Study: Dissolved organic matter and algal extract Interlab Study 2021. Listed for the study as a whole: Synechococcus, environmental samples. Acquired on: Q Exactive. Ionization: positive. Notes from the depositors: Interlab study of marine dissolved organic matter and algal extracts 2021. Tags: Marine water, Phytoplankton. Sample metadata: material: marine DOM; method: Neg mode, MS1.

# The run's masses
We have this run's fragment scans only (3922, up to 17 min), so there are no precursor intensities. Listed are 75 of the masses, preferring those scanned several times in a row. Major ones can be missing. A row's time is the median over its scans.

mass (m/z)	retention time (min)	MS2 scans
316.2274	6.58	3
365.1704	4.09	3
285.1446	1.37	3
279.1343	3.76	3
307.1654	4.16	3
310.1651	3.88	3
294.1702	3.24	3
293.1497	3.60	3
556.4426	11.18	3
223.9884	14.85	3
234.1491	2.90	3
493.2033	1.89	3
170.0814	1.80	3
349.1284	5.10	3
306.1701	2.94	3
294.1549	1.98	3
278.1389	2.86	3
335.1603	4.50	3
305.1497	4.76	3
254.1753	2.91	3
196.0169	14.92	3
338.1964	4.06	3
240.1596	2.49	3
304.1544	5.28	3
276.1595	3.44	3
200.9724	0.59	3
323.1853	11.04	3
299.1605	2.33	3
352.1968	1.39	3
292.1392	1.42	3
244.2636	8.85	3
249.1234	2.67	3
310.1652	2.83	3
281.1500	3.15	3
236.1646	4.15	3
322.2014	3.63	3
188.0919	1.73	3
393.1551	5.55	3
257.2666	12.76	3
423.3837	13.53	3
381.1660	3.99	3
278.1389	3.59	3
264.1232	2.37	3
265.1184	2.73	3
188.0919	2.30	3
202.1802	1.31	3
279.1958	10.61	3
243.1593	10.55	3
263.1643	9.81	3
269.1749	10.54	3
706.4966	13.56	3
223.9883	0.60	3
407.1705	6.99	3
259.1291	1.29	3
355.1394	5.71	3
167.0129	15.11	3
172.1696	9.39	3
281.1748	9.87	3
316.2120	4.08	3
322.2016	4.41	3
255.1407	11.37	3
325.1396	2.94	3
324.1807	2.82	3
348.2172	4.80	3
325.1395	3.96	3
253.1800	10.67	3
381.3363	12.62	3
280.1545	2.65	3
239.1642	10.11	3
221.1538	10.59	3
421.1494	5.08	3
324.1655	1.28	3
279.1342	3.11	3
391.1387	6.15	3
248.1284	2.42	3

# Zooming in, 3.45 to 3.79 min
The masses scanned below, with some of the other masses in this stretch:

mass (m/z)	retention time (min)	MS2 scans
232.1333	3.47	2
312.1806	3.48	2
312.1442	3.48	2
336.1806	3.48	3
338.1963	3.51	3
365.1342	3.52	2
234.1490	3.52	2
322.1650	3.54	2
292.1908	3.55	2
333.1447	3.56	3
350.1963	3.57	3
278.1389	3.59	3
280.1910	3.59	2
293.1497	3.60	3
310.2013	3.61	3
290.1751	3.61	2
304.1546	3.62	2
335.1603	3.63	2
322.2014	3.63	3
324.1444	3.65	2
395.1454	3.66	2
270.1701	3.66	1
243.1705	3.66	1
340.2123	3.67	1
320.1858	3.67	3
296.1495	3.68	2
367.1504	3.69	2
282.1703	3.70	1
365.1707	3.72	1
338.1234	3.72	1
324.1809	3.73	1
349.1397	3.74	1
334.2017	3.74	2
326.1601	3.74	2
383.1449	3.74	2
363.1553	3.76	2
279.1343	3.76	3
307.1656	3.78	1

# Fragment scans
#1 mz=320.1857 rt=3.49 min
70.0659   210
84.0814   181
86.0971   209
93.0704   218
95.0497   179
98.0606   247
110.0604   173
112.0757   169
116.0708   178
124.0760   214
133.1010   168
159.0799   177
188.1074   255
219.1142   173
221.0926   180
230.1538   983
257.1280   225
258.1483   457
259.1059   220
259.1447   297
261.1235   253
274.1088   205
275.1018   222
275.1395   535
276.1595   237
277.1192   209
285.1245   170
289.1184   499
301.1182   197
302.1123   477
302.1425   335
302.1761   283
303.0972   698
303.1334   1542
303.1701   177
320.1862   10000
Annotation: Ion formula probably C18H26NO4+.

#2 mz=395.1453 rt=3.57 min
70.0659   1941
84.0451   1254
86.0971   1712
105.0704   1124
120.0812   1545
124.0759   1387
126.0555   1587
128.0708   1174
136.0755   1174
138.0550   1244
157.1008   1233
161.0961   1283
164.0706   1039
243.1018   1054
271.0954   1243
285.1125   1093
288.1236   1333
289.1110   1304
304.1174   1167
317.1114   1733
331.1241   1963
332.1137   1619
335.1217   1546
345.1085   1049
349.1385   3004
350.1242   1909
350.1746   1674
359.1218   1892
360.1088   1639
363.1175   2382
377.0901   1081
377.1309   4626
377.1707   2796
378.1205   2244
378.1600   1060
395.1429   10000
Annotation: Mass differences fit NH3 to 378.1205, H2O + NH3 to 360.1088, CH3NO to 350.1242. Fragments with one fitting formula: 138.0550 C7H8NO2+, 128.0708 C6H10NO2+, 126.0555 C6H8NO2+, 124.0759 C7H10NO+, 120.0812 C8H10N+, 105.0704 C8H9+, 86.0971 C5H12N+, 84.0451 C4H6NO+, 70.0659 C4H8N+. Possible markers: 120.0812 (phenylalanine immonium), 86.0971 (leucine or isoleucine immonium), 84.0451 (glutamate or glutamine fragment). No confident formula. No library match.

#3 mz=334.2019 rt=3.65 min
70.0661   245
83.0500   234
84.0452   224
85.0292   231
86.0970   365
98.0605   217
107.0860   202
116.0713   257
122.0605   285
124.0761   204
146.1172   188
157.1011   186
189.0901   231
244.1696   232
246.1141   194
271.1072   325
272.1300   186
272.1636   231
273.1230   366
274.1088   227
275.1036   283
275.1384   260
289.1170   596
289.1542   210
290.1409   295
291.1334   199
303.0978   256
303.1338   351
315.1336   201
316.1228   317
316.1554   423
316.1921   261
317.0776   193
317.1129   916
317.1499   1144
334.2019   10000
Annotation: Ion formula probably C19H28NO4+. A better scan would help confirm this.

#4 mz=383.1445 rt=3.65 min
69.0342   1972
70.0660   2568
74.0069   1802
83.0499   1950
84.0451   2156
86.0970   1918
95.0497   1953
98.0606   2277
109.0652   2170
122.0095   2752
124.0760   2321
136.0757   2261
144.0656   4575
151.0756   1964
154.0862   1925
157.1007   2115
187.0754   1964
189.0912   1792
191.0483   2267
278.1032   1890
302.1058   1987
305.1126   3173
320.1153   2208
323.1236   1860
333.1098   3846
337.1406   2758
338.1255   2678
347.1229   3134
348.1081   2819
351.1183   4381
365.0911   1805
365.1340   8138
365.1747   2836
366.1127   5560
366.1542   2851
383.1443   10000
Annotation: Ion formula probably C17H23N2O8+. A better scan would help confirm this.
Peak formulas, by exact mass: 383.1443 = precursor; 348.1081 = C17H18NO7+; 338.1255 = C16H20NO7+; 337.1406 = C16H21N2O6+; 333.1098 = C16H17N2O6+; 323.1236 = C15H19N2O6+; 305.1126 = C12H19NO8+•; 278.1032 = C14H16NO5+; 189.0912 = C12H13O2+; 187.0754 = C12H11O2+; 157.1007 = C12H13+; 154.0862 = C8H12NO2+; 151.0756 = C9H11O2+; 144.0656 = C6H10NO3+; 136.0757 = C8H10NO+; 124.0760 = C7H10NO+; 122.0095 = C2H4NO5+; 109.0652 = C7H9O+; 98.0606 = C5H8NO+; 95.0497 = C6H7O+; 86.0970 = C5H12N+; 84.0451 = C4H6NO+; 83.0499 = C5H7O+; 70.0660 = C4H8N+; 69.0342 = C4H5O+

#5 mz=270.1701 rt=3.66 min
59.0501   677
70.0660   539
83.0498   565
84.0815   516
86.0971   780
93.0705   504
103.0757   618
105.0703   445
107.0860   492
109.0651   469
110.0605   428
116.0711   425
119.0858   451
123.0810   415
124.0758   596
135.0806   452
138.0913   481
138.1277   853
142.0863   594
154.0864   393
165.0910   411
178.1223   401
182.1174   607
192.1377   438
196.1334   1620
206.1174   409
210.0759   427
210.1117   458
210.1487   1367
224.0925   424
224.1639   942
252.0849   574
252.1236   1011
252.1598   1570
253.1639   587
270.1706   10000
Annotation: Composition C14H24NO4+; not identified further.
Peak formulas, by exact mass: 270.1706 = precursor; 252.1598 = C14H22NO3+; 210.1487 = C12H20NO2+; 206.1174 = C12H16NO2+; 196.1334 = C11H18NO2+; 182.1174 = C10H16NO2+; 178.1223 = C11H16NO+; 165.0910 = C10H13O2+; 154.0864 = C8H12NO2+; 142.0863 = C7H12NO2+; 138.1277 = C9H16N+; 138.0913 = C8H12NO+; 135.0806 = C9H11O+; 124.0758 = C7H10NO+; 119.0858 = C9H11+; 116.0711 = C5H10NO2+; 110.0605 = C6H8NO+; 109.0651 = C7H9O+; 107.0860 = C8H11+; 105.0703 = C8H9+; 103.0757 = C5H11O2+; 93.0705 = C7H9+; 86.0971 = C5H12N+; 84.0815 = C5H10N+; 83.0498 = C5H7O+; 70.0660 = C4H8N+; 59.0501 = C3H7O+

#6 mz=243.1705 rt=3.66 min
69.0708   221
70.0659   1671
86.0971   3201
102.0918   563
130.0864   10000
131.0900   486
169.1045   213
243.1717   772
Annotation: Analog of H-Ile-Pro-OH (CCC(C)C(N)C(=O)N1CCCC1C(=O)O); mass difference +14.0157, +CH2. Likely C12H22N2O3, observed as [M+H]+. Likely change: one more CH2 (methylated form or homolog).
Peak formulas, by exact mass: 243.1717 = precursor; 130.0864 = C6H12NO2+; 86.0971 = C5H12N+; 70.0659 = C4H8N+; 69.0708 = C5H9+

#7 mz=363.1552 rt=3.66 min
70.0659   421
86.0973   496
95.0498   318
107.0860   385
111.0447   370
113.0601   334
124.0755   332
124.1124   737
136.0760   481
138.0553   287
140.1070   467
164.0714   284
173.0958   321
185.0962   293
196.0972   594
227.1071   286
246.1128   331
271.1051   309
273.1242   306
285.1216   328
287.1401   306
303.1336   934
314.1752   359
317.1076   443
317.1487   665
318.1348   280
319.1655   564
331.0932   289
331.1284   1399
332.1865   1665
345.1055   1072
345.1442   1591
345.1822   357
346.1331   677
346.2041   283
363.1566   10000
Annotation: Ion formula probably C18H23N2O6+. A better scan would help confirm this.

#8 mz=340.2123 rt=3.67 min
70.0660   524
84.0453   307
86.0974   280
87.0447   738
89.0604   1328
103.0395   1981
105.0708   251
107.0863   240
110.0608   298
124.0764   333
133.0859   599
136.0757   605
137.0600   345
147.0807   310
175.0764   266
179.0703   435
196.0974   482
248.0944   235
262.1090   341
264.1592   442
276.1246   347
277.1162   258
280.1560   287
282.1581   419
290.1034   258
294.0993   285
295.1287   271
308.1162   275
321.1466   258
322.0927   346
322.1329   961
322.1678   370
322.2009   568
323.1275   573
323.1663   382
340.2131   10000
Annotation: Composition C18H30NO5+; not identified further.
Peak formulas, by exact mass: 340.2131 = precursor; 280.1560 = C15H22NO4+; 196.0974 = C10H14NO3+; 179.0703 = C10H11O3+; 175.0764 = C11H11O2+; 147.0807 = C10H11O+; 137.0600 = C8H9O2+; 136.0757 = C8H10NO+; 124.0764 = C7H10NO+; 110.0608 = C6H8NO+; 107.0863 = C8H11+; 105.0708 = C8H9+; 103.0395 = C4H7O3+; 87.0447 = C4H7O2+; 86.0974 = C5H12N+; 84.0453 = C4H6NO+; 70.0660 = C4H8N+

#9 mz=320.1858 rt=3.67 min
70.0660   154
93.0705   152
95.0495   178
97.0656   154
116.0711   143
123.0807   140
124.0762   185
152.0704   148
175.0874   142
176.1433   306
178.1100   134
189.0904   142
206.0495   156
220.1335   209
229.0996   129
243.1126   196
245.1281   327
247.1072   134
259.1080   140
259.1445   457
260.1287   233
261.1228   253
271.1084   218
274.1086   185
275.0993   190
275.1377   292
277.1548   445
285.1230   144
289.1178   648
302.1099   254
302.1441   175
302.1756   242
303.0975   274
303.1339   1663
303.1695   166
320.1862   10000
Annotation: Ion formula probably C18H26NO4+. A better scan would help confirm this.

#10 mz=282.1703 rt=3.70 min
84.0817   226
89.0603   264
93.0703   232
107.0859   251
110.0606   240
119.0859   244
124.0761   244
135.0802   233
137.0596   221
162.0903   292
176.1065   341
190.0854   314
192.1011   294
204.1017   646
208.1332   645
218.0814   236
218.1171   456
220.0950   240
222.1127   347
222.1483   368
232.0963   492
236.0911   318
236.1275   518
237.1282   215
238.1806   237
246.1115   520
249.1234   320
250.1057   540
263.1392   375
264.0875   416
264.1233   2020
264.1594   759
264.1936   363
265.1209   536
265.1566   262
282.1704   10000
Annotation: Likely formula C15H23NO4 ([M+H]+, ion C15H24NO4+).

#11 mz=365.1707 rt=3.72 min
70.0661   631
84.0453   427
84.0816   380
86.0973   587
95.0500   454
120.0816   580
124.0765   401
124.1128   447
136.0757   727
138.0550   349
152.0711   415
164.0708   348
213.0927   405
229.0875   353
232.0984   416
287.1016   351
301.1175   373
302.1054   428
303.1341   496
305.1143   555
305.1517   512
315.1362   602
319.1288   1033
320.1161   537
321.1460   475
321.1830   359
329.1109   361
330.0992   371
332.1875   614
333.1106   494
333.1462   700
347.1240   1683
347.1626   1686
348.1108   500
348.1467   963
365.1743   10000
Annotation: Mass differences fit CH4O to 333.1462, C2H6O to 319.1288. Fragments with one fitting formula: 152.0711 C8H10NO2+, 138.0550 C7H8NO2+, 136.0757 C8H10NO+, 124.1128 C8H14N+, 124.0765 C7H10NO+, 120.0816 C8H10N+, 95.0500 C6H7O+, 86.0973 C5H12N+, 84.0816 C5H10N+. Possible markers: 136.0757 (tyrosine immonium), 120.0816 (phenylalanine immonium), 86.0973 (leucine or isoleucine immonium). No confident formula. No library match.

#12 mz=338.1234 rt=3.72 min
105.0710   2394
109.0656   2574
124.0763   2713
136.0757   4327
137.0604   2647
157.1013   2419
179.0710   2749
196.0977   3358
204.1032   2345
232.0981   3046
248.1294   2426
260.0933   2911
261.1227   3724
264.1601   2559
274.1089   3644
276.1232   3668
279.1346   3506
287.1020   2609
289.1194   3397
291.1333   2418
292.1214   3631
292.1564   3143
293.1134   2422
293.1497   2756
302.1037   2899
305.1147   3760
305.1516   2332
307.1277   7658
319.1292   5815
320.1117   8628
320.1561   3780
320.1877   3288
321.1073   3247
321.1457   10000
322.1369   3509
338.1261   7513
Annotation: Mass differences fit 2 H2O to 302.1037, CH2O2 + H2O to 274.1089. Fragments with one fitting formula: 137.0604 C8H9O2+, 124.0763 C7H10NO+, 109.0656 C7H9O+. No confident formula. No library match.

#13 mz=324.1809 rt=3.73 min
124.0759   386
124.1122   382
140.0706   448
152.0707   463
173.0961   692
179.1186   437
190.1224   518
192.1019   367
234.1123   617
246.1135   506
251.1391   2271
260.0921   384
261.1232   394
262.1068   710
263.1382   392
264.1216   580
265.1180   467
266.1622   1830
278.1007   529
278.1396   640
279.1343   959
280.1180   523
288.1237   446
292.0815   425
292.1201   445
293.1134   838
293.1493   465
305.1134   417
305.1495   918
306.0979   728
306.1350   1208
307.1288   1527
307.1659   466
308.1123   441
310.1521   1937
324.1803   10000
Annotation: Ion formula probably C17H26NO5+. This ion alone may not settle the call.

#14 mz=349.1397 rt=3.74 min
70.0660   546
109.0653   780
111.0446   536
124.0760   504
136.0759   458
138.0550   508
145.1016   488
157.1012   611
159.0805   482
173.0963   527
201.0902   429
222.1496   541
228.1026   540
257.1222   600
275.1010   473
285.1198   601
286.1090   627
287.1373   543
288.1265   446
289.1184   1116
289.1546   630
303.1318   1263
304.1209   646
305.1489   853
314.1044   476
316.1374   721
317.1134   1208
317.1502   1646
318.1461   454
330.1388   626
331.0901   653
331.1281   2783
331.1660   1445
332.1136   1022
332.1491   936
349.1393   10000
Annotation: Ion formula probably C17H21N2O6+.

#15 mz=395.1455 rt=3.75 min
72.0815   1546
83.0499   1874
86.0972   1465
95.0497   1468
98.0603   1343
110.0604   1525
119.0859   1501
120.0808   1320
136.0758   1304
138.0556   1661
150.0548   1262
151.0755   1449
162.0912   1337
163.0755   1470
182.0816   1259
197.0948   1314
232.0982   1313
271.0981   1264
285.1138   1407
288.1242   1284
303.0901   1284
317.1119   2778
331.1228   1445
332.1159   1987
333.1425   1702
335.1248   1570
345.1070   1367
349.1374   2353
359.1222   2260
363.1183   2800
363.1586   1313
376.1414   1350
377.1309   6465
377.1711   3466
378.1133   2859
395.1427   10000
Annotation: Ion formula probably C19H19N6O4+. A better scan would help confirm this.
Peak formulas, by exact mass: 332.1159 = C18H14N5O2+; 317.1119 = C14H15N5O4+•; 232.0982 = C13H14NO3+; 197.0948 = C12H11N3+•; 182.0816 = C9H12NO3+; 163.0755 = C10H11O2+; 162.0912 = C10H12NO+; 151.0755 = C9H11O2+; 150.0548 = C8H8NO2+; 138.0556 = C7H8NO2+; 136.0758 = C8H10NO+; 120.0808 = C8H10N+; 119.0859 = C9H11+; 110.0604 = C6H8NO+; 98.0603 = C5H8NO+; 95.0497 = C6H7O+; 86.0972 = C5H12N+; 83.0499 = C5H7O+; 72.0815 = C4H10N+

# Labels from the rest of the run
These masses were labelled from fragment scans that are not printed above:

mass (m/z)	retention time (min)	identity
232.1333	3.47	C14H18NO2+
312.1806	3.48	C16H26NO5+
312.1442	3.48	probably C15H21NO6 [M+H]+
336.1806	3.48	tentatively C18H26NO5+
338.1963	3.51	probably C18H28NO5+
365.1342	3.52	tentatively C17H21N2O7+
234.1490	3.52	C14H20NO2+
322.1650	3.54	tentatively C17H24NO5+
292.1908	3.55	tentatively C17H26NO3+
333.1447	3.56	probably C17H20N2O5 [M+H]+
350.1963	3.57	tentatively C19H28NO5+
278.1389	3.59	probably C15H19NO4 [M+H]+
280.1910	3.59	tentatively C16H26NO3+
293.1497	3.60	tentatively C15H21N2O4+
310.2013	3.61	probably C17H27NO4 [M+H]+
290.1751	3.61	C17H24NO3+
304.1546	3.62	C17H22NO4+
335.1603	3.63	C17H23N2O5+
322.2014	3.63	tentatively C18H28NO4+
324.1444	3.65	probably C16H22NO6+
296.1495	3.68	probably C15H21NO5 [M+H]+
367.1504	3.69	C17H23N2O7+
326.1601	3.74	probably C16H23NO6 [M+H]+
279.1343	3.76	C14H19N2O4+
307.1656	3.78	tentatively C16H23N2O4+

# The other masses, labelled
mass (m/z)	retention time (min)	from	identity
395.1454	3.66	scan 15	tentatively C19H19N6O4+
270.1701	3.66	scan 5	C14H24NO4+
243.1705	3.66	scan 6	probably C12H22N2O3 [M+H]+
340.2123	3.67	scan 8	C18H30NO5+
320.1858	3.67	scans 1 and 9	tentatively C18H26NO4+
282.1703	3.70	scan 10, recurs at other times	probably C15H23NO4 [M+H]+ (perhaps background, or a peak's tail)
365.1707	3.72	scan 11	unassigned
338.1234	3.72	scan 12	unassigned
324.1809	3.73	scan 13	tentatively C17H26NO5+
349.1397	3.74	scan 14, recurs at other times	tentatively C17H21N2O6+ (perhaps background, or a peak's tail)
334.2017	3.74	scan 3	tentatively C19H28NO4+
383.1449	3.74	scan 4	tentatively C17H23N2O8+
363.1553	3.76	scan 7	tentatively C18H23N2O6+